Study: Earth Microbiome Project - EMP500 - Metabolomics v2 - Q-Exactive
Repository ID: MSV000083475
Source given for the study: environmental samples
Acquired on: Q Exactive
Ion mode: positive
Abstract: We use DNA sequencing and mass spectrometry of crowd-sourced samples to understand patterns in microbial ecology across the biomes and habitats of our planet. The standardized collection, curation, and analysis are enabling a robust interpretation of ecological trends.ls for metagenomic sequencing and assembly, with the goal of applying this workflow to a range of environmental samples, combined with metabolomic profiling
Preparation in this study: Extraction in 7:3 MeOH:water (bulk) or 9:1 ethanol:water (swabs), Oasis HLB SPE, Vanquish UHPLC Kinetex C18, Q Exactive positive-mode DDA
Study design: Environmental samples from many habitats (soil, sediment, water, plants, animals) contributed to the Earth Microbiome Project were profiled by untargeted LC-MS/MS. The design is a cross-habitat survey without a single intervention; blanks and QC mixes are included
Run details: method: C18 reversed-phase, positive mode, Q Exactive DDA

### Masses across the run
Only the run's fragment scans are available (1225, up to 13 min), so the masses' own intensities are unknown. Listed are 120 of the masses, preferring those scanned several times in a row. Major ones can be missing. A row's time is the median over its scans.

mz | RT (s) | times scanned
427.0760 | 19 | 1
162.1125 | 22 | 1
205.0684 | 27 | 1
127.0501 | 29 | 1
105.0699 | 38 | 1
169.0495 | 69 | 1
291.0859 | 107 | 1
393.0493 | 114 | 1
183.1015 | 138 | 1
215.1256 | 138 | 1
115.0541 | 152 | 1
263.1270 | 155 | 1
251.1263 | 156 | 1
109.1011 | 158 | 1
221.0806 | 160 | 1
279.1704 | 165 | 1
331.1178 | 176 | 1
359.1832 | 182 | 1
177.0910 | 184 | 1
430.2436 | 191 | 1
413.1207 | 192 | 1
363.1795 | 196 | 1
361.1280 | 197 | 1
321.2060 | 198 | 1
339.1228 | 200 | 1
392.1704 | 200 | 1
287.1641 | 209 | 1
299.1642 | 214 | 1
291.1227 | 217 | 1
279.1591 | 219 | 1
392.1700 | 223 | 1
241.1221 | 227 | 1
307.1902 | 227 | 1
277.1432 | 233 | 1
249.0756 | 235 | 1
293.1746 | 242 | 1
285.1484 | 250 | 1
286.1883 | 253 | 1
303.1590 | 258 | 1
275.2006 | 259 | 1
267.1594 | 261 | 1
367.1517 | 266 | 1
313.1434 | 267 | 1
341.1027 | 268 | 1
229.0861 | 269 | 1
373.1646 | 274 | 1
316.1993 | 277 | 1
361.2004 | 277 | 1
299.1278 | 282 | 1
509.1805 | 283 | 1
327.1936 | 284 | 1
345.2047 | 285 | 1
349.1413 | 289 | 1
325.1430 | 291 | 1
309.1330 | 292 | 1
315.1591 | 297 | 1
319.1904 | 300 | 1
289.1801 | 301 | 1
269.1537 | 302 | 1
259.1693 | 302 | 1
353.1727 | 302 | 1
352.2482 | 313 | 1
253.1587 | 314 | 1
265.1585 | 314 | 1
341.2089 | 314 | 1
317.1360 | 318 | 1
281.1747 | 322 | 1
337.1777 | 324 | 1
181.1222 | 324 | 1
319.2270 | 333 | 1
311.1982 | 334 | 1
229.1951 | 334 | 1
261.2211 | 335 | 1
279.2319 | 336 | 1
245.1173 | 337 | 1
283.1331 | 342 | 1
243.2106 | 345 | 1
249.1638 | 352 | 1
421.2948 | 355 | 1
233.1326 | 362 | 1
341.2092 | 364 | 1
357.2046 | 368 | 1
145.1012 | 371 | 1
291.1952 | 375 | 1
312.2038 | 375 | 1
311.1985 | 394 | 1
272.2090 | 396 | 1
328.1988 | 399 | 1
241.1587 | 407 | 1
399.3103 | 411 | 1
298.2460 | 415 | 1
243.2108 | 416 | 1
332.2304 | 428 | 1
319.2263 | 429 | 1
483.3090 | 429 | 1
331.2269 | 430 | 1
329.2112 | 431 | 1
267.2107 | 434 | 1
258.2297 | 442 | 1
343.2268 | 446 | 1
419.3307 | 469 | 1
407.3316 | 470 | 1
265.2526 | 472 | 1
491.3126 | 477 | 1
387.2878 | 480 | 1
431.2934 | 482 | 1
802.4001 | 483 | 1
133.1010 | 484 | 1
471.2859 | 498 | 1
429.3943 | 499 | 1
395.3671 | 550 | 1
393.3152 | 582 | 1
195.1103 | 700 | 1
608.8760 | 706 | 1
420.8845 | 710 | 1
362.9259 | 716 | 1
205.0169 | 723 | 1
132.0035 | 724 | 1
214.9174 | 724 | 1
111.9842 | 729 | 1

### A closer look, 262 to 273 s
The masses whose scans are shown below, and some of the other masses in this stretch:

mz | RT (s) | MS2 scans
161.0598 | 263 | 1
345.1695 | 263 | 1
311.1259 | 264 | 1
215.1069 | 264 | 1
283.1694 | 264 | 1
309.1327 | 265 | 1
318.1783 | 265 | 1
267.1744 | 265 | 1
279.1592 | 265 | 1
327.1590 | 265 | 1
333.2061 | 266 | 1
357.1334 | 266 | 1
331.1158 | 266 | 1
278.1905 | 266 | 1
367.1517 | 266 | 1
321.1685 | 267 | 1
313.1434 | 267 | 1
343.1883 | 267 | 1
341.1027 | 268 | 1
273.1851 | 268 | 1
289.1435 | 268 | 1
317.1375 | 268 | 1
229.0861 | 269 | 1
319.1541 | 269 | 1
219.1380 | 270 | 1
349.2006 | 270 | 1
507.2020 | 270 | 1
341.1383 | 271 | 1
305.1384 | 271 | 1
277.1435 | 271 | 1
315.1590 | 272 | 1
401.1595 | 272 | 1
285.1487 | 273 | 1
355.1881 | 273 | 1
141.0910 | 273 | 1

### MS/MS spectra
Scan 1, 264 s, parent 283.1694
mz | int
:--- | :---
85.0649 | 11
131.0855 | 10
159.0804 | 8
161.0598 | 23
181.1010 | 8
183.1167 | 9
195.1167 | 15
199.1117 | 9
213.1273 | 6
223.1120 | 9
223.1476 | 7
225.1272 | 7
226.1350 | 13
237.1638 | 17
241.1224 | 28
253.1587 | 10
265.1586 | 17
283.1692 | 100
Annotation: The ion is C19H23O2+.
Assigned peaks:
  85.0649 C5H9O+ (C14H14O lost)
  159.0804 C11H11O+ (C8H12O lost)
  161.0598 C10H9O2+ (C9H14 lost)
  181.1010 C14H13+ (C5H10O2 lost)
  183.1167 C14H15+ (C5H8O2 lost)
  195.1167 C15H15+ (C4H8O2 lost)
  199.1117 C14H15O+ (C5H8O lost)
  213.1273 C15H17O+ (C4H6O lost)
  223.1120 C16H15O+ (C3H8O lost)
  223.1476 C17H19+ (C2H4O2 lost)
  225.1272 C16H17O+ (C3H6O lost)
  226.1350 C16H18O+•
  237.1638 C18H21+ (CH2O2 lost)
  241.1224 C16H17O2+ (C3H6 lost)
  253.1587 C18H21O+ (CH2O lost)
  265.1586 C19H21O+ (H2O lost)
  283.1692 precursor

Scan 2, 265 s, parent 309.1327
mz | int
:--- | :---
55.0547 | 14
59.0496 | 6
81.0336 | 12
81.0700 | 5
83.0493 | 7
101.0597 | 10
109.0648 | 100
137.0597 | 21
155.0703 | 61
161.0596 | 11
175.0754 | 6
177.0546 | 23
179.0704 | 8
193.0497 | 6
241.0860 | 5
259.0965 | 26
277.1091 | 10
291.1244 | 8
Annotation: Best ion formula, uncertain: C16H21O6+.
Assigned peaks:
  55.0547 C4H7+
  59.0496 C3H7O+
  81.0336 C5H5O+
  81.0700 C6H9+
  83.0493 C5H7O+
  101.0597 C5H9O2+
  109.0648 C7H9O+
  137.0597 C8H9O2+ (C8H12O4 lost)
  155.0703 C8H11O3+ (C8H10O3 lost)
  161.0596 C10H9O2+ (C6H12O4 lost)
  175.0754 C11H11O2+ (C5H10O4 lost)
  177.0546 C10H9O3+ (C6H12O3 lost)
  179.0704 C10H11O3+ (C6H10O3 lost)
  193.0497 C10H9O4+ (C6H12O2 lost)
  241.0860 C15H13O3+
  259.0965 C15H15O4+

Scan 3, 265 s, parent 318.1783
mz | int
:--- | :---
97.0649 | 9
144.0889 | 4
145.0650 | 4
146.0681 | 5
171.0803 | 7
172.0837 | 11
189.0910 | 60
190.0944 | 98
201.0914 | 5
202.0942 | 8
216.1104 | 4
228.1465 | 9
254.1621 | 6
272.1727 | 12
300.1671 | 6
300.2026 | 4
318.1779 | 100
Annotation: Best ion formula, uncertain: C15H25N3NaO3+.
Assigned peaks:
  97.0649 C6H9O+
  145.0650 C10H9O+
  146.0681 C6H9N3Na+ (C9H16O3 lost)
  171.0803 C12H11O+
  172.0837 C8H11N3Na+ (C7H14O3 lost)
  189.0910 C12H13O2+
  190.0944 C8H13N3NaO+ (C7H12O2 lost)
  201.0914 C13H13O2+
  202.0942 C9H13N3NaO+ (C6H12O2 lost)
  216.1104 C10H15N3NaO+ (C5H10O2 lost)
  228.1465 C12H19N3Na+ (C3H6O3 lost)
  254.1621 C14H21N3Na+ (CH2O2 + H2O lost)
  272.1727 C14H23N3NaO+ (CH2O2 lost)
  318.1779 precursor

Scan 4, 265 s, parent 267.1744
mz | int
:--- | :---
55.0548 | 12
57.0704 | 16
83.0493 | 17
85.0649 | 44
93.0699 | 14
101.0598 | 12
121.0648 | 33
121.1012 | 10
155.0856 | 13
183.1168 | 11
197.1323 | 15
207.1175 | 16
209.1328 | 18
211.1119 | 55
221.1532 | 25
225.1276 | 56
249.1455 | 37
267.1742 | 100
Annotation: [M+H-H2O]+ of C19H24O2; best candidate, uncertain: Methyltrienolone, CC1(O)CCC2C3CCC4=CC(=O)CCC4=C3C=CC21C. Likely class: Steroids and steroid derivatives.
Ranked candidates for C19H24O2 [M+H-H2O]+:
  Methyltrienolone, CC1(O)CCC2C3CCC4=CC(=O)CCC4=C3C=CC21C 0.58
  CC1(O)CCC2C3CCC4=CCC(=O)CC4=C3C=CC21C 0.05
  something else 0.37
Assigned peaks:
  55.0548 C4H7+
  57.0704 C4H9+
  83.0493 C5H7O+ (C14H16 lost)
  85.0649 C5H9O+ (C14H14 lost)
  93.0699 C7H9+ (C12H14O lost)
  121.0648 C8H9O+ (C11H14 lost)
  155.0856 C12H11+ (C7H12O lost)
  183.1168 C14H15+ (C5H8O lost)
  197.1323 C15H17+ (C4H6O lost)
  207.1175 C16H15+ (C3H8O lost)
  209.1328 C16H17+ (C3H6O lost)
  211.1119 C15H15O+ (C4H8 lost)
  225.1276 C16H17O+ (C3H6 lost)
  267.1742 precursor

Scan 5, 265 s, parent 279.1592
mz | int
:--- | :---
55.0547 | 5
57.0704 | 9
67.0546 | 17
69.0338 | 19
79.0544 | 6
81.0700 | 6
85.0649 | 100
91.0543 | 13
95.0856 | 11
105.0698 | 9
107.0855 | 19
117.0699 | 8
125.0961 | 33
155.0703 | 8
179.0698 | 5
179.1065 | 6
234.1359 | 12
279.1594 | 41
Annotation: The ion is C16H23O4+.
Assigned peaks:
  55.0547 C4H7+
  57.0704 C4H9+
  67.0546 C5H7+
  69.0338 C4H5O+
  79.0544 C6H7+
  81.0700 C6H9+ (C10H14O4 lost)
  85.0649 C5H9O+ (C11H14O3 lost)
  91.0543 C7H7+ (C9H16O4 lost)
  95.0856 C7H11+ (C9H12O4 lost)
  105.0698 C8H9+ (C8H14O4 lost)
  107.0855 C8H11+ (C8H12O4 lost)
  117.0699 C9H9+ (C7H14O4 lost)
  125.0961 C8H13O+ (C8H10O3 lost)
  155.0703 C8H11O3+ (C8H12O lost)
  179.0698 C10H11O3+ (C6H12O lost)
  179.1065 C11H15O2+ (C5H8O2 lost)
  279.1594 precursor

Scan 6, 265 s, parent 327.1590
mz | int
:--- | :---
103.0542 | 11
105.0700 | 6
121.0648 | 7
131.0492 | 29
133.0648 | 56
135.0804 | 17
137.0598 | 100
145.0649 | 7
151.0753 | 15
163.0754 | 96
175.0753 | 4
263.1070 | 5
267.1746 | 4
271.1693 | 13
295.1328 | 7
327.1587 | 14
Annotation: The ion is C20H23O4+.
Assigned peaks:
  103.0542 C8H7+
  105.0700 C8H9+
  121.0648 C8H9O+
  131.0492 C9H7O+ (C11H16O3 lost)
  133.0648 C9H9O+ (C11H14O3 lost)
  135.0804 C9H11O+ (C11H12O3 lost)
  137.0598 C8H9O2+ (C12H14O2 lost)
  145.0649 C10H9O+ (C10H14O3 lost)
  151.0753 C9H11O2+ (C11H12O2 lost)
  163.0754 C10H11O2+ (C10H12O2 lost)
  175.0753 C11H11O2+ (C9H12O2 lost)
  263.1070 C18H15O2+
  271.1693 C18H23O2+ (C2O2 lost)
  295.1328 C19H19O3+ (CH4O lost)
  327.1587 precursor

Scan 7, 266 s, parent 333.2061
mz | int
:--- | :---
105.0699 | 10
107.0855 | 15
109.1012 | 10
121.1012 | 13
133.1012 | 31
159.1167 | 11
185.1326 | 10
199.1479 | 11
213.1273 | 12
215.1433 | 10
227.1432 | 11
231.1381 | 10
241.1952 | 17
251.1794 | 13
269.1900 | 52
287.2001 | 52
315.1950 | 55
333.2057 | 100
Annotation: The ion is C20H29O4+.
Assigned peaks:
  105.0699 C8H9+
  107.0855 C8H11+
  109.1012 C8H13+
  185.1326 C14H17+ (C6H12O4 lost)
  199.1479 C15H19+ (C5H10O4 lost)
  213.1273 C15H17O+ (C5H12O3 lost)
  215.1433 C15H19O+ (C5H10O3 lost)
  227.1432 C16H19O+ (C4H10O3 lost)
  231.1381 C15H19O2+ (C5H10O2 lost)
  241.1952 C18H25+ (C2H4O4 lost)
  251.1794 C19H23+
  269.1900 C19H25O+ (CH2O2 + H2O lost)
  287.2001 C19H27O2+ (CH2O2 lost)
  315.1950 C20H27O3+ (H2O lost)
  333.2057 precursor

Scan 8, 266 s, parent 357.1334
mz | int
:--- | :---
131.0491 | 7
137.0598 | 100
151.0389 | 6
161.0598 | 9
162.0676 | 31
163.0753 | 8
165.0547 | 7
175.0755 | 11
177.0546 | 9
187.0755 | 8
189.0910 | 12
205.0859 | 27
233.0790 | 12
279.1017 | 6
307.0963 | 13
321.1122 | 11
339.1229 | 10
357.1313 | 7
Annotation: The ion is C20H21O6+.
Assigned peaks:
  131.0491 C9H7O+
  137.0598 C8H9O2+
  151.0389 C8H7O3+
  161.0598 C10H9O2+ (C10H12O4 lost)
  162.0676 C10H10O2+•
  163.0753 C10H11O2+ (C10H10O4 lost)
  165.0547 C9H9O3+ (C11H12O3 lost)
  175.0755 C11H11O2+ (C9H10O4 lost)
  177.0546 C10H9O3+ (C10H12O3 lost)
  187.0755 C12H11O2+ (C8H10O4 lost)
  189.0910 C12H13O2+ (C8H8O4 lost)
  205.0859 C12H13O3+ (C8H8O3 lost)
  279.1017 C18H15O3+ (C2H6O3 lost)
  307.0963 C19H15O4+
  321.1122 C20H17O4+ (2 H2O lost)
  339.1229 C20H19O5+ (H2O lost)
  357.1313 precursor

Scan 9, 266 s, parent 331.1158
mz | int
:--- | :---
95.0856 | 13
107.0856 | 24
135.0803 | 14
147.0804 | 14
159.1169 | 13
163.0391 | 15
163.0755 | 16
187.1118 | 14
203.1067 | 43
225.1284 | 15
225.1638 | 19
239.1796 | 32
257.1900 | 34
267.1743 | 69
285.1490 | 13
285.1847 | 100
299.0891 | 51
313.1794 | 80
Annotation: Best ion formula, uncertain: C16H20NaO6+. A better scan would help confirm this.

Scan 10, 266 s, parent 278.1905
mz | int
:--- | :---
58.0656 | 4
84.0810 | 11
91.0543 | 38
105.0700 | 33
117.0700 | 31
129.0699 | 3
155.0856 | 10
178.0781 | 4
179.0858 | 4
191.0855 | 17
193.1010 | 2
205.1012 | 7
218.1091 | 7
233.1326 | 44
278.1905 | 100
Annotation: Neutral formula C20H23N ([M+H]+); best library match Amitriptyline, SMILES CN(C)CCC=C1c2ccccc2CCc2ccccc21. (Benzenoids > Dibenzocycloheptenes).
Assigned peaks:
  58.0656 C3H8N+ dimethyliminium
  84.0810 C5H10N+ (C15H14 lost)
  91.0543 C7H7+ benzyl/tropylium
  105.0700 C8H9+ (C12H15N lost)
  117.0700 C9H9+ (C11H15N lost)
  129.0699 C10H9+ (C10H15N lost)
  155.0856 C12H11+ (C8H13N lost)
  179.0858 C14H11+ (C6H13N lost)
  191.0855 C15H11+ (C5H13N lost)
  193.1010 C15H13+ (C5H11N lost)
  205.1012 C16H13+ from *C=C1c2ccccc2CCc2ccccc21
  218.1091 C17H14+•
  233.1326 C18H17+ (C2H7N lost)
  278.1905 precursor

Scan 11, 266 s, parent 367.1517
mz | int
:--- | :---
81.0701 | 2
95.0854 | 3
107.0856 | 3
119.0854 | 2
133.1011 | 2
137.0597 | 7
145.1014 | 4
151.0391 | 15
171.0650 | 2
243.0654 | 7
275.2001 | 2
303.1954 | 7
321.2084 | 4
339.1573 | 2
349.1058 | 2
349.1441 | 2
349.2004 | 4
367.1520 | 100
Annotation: Best ion formula, uncertain: C20H24NaO5+.
Assigned peaks:
  81.0701 C6H9+
  95.0854 C7H11+
  107.0856 C8H11+
  119.0854 C9H11+
  137.0597 C8H9O2+
  151.0391 C8H7O3+
  171.0650 C8H11O4+ (C12H13NaO lost)
  243.0654 C14H11O4+ (C6H13NaO lost)
  339.1573 C19H24NaO4+ (CO lost)
  367.1520 precursor

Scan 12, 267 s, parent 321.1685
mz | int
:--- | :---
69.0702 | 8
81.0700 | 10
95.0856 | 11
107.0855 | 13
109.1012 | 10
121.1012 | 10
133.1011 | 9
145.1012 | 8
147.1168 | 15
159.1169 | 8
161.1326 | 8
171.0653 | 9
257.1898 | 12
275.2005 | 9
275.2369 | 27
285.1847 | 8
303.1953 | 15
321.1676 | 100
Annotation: Best ion formula, uncertain: C16H26NaO5+. This ion alone may not settle the call.
Assigned peaks:
  69.0702 C5H9+
  81.0700 C6H9+
  95.0856 C7H11+
  107.0855 C8H11+
  109.1012 C8H13+
  161.1326 C12H17+ (C4H9NaO5 lost)
  171.0653 C8H11O4+ (C8H15NaO lost)
  321.1676 precursor

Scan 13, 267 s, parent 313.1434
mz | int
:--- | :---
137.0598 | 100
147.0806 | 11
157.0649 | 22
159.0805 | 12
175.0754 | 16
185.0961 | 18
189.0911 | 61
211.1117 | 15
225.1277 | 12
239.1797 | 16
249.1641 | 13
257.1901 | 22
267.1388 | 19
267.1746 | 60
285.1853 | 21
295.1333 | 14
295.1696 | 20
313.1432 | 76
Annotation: The ion is C19H21O4+.
Assigned peaks:
  137.0598 C8H9O2+ (C11H12O2 lost)
  147.0806 C10H11O+ (C9H10O3 lost)
  157.0649 C11H9O+ (C8H12O3 lost)
  159.0805 C11H11O+ (C8H10O3 lost)
  175.0754 C11H11O2+ (C8H10O2 lost)
  185.0961 C13H13O+ (C6H8O3 lost)
  189.0911 C12H13O2+ (C7H8O2 lost)
  211.1117 C15H15O+ (C4H6O3 lost)
  225.1277 C16H17O+ (C3H4O3 lost)
  267.1388 C18H19O2+ (CH2O2 lost)
  295.1333 C19H19O3+ (H2O lost)
  313.1432 precursor

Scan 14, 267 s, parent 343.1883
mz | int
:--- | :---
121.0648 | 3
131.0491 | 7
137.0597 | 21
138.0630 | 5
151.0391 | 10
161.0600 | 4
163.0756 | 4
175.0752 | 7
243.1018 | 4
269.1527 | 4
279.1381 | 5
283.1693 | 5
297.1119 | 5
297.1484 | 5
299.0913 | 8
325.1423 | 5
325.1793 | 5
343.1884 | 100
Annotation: The ion is C19H28NaO4+. This ion alone may not settle the call.
Assigned peaks:
  121.0648 C8H9O+
  131.0491 C9H7O+
  137.0597 C8H9O2+
  151.0391 C8H7O3+ (C11H21NaO lost)
  161.0600 C10H9O2+ (C9H19NaO2 lost)
  163.0756 C10H11O2+ (C9H17NaO2 lost)
  175.0752 C11H11O2+ (C8H17NaO2 lost)
  269.1527 C18H21O2+
  283.1693 C19H23O2+
  343.1884 precursor

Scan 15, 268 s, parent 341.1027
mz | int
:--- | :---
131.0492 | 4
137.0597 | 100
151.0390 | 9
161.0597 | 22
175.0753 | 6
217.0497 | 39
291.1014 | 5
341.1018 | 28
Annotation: The ion is C19H17O6+.
Assigned peaks:
  131.0492 C9H7O+
  137.0597 C8H9O2+
  151.0390 C8H7O3+ (C11H10O3 lost)
  161.0597 C10H9O2+ (C9H8O4 lost)
  175.0753 C11H11O2+ (C8H6O4 lost)
  217.0497 C12H9O4+ (C7H8O2 lost)
  341.1018 precursor

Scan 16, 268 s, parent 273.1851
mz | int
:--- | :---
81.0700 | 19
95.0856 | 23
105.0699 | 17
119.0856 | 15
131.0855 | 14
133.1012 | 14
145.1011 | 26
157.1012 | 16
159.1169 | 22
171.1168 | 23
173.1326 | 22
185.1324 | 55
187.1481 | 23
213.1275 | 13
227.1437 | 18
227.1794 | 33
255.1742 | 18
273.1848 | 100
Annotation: The ion is C18H25O2+.
Assigned peaks:
  81.0700 C6H9+ (C12H16O2 lost)
  95.0856 C7H11+ (C11H14O2 lost)
  105.0699 C8H9+ (C10H16O2 lost)
  119.0856 C9H11+ (C9H14O2 lost)
  157.1012 C12H13+ (C6H12O2 lost)
  171.1168 C13H15+ (C5H10O2 lost)
  173.1326 C13H17+ (C5H8O2 lost)
  185.1324 C14H17+ (C4H8O2 lost)
  187.1481 C14H19+ (C4H6O2 lost)
  213.1275 C15H17O+ (C3H8O lost)
  227.1437 C16H19O+ (C2H6O lost)
  227.1794 C17H23+ (CH2O2 lost)
  255.1742 C18H23O+ (H2O lost)
  273.1848 precursor

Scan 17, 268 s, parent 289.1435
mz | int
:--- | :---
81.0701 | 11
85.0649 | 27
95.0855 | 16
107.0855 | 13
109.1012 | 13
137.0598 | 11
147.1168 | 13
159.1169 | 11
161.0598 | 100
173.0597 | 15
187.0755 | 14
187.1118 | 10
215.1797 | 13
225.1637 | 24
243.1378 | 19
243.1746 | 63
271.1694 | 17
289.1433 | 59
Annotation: Likely formula C17H20O4 ([M+H]+, ion C17H21O4+). Likely class: Prenol lipids.
Ranked candidates for C17H20O4 [M+H]+:
  CC1(C(=O)O)CCCC2(C)c3ccc(O)cc3C(=O)CC12 0.44
  something else 0.56
Assigned peaks:
  81.0701 C6H9+
  85.0649 C5H9O+
  95.0855 C7H11+ (C10H10O4 lost)
  107.0855 C8H11+ (C9H10O4 lost)
  109.1012 C8H13+ (C9H8O4 lost)
  137.0598 C8H9O2+ (C9H12O2 lost)
  161.0598 C10H9O2+ (C7H12O2 lost)
  173.0597 C11H9O2+ (C6H12O2 lost)
  187.0755 C12H11O2+ (C5H10O2 lost)
  187.1118 C13H15O+ (C4H6O3 lost)
  243.1378 C16H19O2+ (CH2O2 lost)
  289.1433 precursor

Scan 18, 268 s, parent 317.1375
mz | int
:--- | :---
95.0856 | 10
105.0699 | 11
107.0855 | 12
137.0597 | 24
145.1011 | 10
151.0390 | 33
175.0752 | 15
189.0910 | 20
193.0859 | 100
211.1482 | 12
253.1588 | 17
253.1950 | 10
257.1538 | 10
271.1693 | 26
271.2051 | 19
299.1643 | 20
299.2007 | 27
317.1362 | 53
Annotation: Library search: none. Ranked ion formulas (unconfirmed): C18H21O5+ 0.61. If C18H21O5+: peaks explained: 211.1482 C16H19+, 193.0859 C11H13O3+, 189.0910 C12H13O2+, 175.0752 C11H11O2+, 151.0390 C8H7O3+, 137.0597 C8H9O2+, 107.0855 C8H11+, 105.0699 C8H9+, 95.0856 C7H11+.

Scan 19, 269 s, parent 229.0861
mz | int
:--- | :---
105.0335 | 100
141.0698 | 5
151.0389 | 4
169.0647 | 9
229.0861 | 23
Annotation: Likely formula C14H12O3 ([M+H]+, ion C14H13O3+).
Assigned peaks:
  105.0335 C7H5O+ (C7H8O2 lost)
  141.0698 C11H9+ (C3H4O3 lost)
  151.0389 C8H7O3+ (C6H6 lost)
  169.0647 C12H9O+ (C2H4O2 lost)
  229.0861 precursor

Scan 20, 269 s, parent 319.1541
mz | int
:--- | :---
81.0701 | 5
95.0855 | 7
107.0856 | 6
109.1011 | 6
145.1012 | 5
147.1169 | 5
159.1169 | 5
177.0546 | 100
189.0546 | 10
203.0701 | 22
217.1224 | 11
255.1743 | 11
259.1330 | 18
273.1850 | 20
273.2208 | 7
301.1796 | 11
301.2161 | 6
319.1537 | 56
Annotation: Likely formula C18H22O5 ([M+H]+, ion C18H23O5+).
Assigned peaks:
  81.0701 C6H9+
  95.0855 C7H11+
  107.0856 C8H11+
  109.1011 C8H13+
  177.0546 C10H9O3+ (C8H14O2 lost)
  189.0546 C11H9O3+ (C7H14O2 lost)
  203.0701 C12H11O3+ (C6H12O2 lost)
  217.1224 C14H17O2+ (C4H6O3 lost)
  259.1330 C16H19O3+ (C2H4O2 lost)
  319.1537 precursor

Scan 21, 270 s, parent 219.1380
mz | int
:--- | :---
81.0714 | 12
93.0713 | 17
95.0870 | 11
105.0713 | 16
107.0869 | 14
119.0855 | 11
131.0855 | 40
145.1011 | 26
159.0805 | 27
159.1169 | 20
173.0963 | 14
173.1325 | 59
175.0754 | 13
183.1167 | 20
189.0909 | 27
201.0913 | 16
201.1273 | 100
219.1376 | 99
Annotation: The ion is C14H19O2+.
Assigned peaks:
  119.0855 C9H11+ (C5H8O2 lost)
  159.0805 C11H11O+ (C3H8O lost)
  173.0963 C12H13O+ (C2H6O lost)
  173.1325 C13H17+ (CH2O2 lost)
  175.0754 C11H11O2+ (C3H8 lost)
  183.1167 C14H15+ (2 H2O lost)
  189.0909 C12H13O2+ (C2H6 lost)
  201.1273 C14H17O+ (H2O lost)
  219.1376 precursor

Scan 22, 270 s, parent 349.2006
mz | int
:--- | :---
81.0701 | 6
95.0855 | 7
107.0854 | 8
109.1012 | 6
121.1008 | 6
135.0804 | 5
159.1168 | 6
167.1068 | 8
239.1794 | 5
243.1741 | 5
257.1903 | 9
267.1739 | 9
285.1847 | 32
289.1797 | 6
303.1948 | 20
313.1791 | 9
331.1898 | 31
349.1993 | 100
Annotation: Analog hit: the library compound | C=CC1(C)CC(O)C2(CCC3C(C)(C(=O)O)CCCC3(C)C2=O)C1 | [M+H]+ | delta +13.9793 | +O -H2. That gives C20H28O5 ([M+H]+). The formula is firmer than the structure.
Assigned peaks:
  107.0854 C8H11+
  109.1012 C8H13+
  135.0804 C9H11O+
  167.1068 C10H15O2+ (C10H14O3 lost)
  243.1741 C17H23O+ (C3H6O4 lost)
  257.1903 C18H25O+ (C2H4O4 lost)
  267.1739 C19H23O+
  285.1847 C19H25O2+ (CH2O2 + H2O lost)
  303.1948 C19H27O3+ (CH2O2 lost)
  313.1791 C20H25O3+ (2 H2O lost)
  331.1898 C20H27O4+ (H2O lost)
  349.1993 precursor

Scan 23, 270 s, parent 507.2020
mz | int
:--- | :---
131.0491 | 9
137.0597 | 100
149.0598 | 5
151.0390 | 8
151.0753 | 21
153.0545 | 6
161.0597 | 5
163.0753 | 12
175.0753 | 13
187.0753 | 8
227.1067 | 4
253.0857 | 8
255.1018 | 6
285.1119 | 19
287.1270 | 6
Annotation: Likely formula C29H30O8 ([M+H]+, ion C29H31O8+).
Assigned peaks:
  131.0491 C9H7O+
  137.0597 C8H9O2+
  149.0598 C9H9O2+
  151.0390 C8H7O3+
  151.0753 C9H11O2+
  153.0545 C8H9O3+
  161.0597 C10H9O2+
  163.0753 C10H11O2+
  175.0753 C11H11O2+
  187.0753 C12H11O2+
  227.1067 C15H15O2+
  253.0857 C16H13O3+
  255.1018 C16H15O3+
  285.1119 C17H17O4+
  287.1270 C17H19O4+

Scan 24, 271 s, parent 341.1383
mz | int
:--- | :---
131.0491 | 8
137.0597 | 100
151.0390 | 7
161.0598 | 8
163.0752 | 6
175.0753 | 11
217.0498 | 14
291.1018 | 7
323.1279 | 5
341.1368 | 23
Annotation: The ion is C20H21O5+.
Assigned peaks:
  131.0491 C9H7O+
  137.0597 C8H9O2+
  151.0390 C8H7O3+ (C12H14O2 lost)
  161.0598 C10H9O2+ (C10H12O3 lost)
  163.0752 C10H11O2+ (C10H10O3 lost)
  175.0753 C11H11O2+ (C9H10O3 lost)
  217.0498 C12H9O4+ (C8H12O lost)
  291.1018 C19H15O3+
  323.1279 C20H19O4+ (H2O lost)
  341.1368 precursor

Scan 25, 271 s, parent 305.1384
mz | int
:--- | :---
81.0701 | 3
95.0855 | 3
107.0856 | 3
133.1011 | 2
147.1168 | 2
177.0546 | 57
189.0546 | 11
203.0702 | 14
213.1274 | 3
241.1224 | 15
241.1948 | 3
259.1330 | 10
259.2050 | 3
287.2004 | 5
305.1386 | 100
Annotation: The ion is C17H21O5+.
Assigned peaks:
  81.0701 C6H9+
  95.0855 C7H11+
  107.0856 C8H11+ (C9H10O5 lost)
  177.0546 C10H9O3+ (C7H12O2 lost)
  189.0546 C11H9O3+ (C6H12O2 lost)
  203.0702 C12H11O3+ (C5H10O2 lost)
  213.1274 C15H17O+ (C2H4O4 lost)
  241.1224 C16H17O2+ (CH2O2 + H2O lost)
  259.1330 C16H19O3+ (CH2O2 lost)
  305.1386 precursor

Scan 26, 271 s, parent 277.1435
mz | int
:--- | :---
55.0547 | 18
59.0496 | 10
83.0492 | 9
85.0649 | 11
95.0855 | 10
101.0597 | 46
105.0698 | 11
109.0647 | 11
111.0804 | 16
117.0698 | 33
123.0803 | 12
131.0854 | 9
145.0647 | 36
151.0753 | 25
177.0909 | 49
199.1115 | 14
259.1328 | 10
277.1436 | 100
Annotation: The ion is C16H21O4+.
Assigned peaks:
  55.0547 C4H7+
  59.0496 C3H7O+
  83.0492 C5H7O+ (C11H14O3 lost)
  85.0649 C5H9O+ (C11H12O3 lost)
  95.0855 C7H11+ (C9H10O4 lost)
  101.0597 C5H9O2+ (C11H12O2 lost)
  105.0698 C8H9+ (C8H12O4 lost)
  109.0647 C7H9O+ (C9H12O3 lost)
  111.0804 C7H11O+ (C9H10O3 lost)
  117.0698 C9H9+ (C7H12O4 lost)
  123.0803 C8H11O+ (C8H10O3 lost)
  145.0647 C10H9O+ (C6H12O3 lost)
  151.0753 C9H11O2+ (C7H10O2 lost)
  177.0909 C11H13O2+ (C5H8O2 lost)
  199.1115 C14H15O+ (C2H6O3 lost)
  259.1328 C16H19O3+ (H2O lost)
  277.1436 precursor

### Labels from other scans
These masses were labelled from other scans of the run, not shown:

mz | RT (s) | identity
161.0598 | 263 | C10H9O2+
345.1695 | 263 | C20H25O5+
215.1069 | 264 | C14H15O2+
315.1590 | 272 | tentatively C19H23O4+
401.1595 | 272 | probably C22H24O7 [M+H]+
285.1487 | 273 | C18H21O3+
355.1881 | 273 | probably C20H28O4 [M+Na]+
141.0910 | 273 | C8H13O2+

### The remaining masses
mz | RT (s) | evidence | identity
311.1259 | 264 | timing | probably [M+Na]+ of the molecule that gives 289.1435 (C17H20O4)
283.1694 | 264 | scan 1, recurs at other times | C19H23O2+ (perhaps background, or a peak's tail)
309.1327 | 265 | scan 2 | tentatively C16H21O6+
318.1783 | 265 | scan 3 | tentatively C15H25N3NaO3+
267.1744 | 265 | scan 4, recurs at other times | tentatively Methyltrienolone, C19H24O2 [M+H-H2O]+ (perhaps background, or a peak's tail)
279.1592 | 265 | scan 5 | C16H23O4+
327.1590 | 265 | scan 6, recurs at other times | C20H23O4+ (perhaps background, or a peak's tail)
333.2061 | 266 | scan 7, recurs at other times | C20H29O4+ (perhaps background, or a peak's tail)
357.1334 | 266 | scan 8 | C20H21O6+
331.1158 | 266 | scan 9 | tentatively C16H20NaO6+
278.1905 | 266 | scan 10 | putatively Amitriptyline, C20H23N [M+H]+
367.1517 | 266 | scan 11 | tentatively C20H24NaO5+
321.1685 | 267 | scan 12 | tentatively C16H26NaO5+
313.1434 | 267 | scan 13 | C19H21O4+
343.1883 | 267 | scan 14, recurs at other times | probably C19H28NaO4+ (perhaps background, or a peak's tail)
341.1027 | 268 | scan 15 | C19H17O6+
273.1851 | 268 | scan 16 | C18H25O2+
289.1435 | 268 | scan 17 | probably C17H20O4 [M+H]+
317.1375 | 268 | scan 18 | unassigned
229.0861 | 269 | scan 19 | probably C14H12O3 [M+H]+
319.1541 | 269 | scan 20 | probably C18H22O5 [M+H]+
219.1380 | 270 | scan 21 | C14H19O2+
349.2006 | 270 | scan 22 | probably C20H28O5 [M+H]+
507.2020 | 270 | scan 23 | probably C29H30O8 [M+H]+
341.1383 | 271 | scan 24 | C20H21O5+
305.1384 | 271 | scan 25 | C17H21O5+
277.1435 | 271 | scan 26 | C16H21O4+

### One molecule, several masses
- At 268 s, 2 masses probably come from one molecule, C17H20O4: 289.1435 [M+H]+ and 311.1259 [M+Na]+.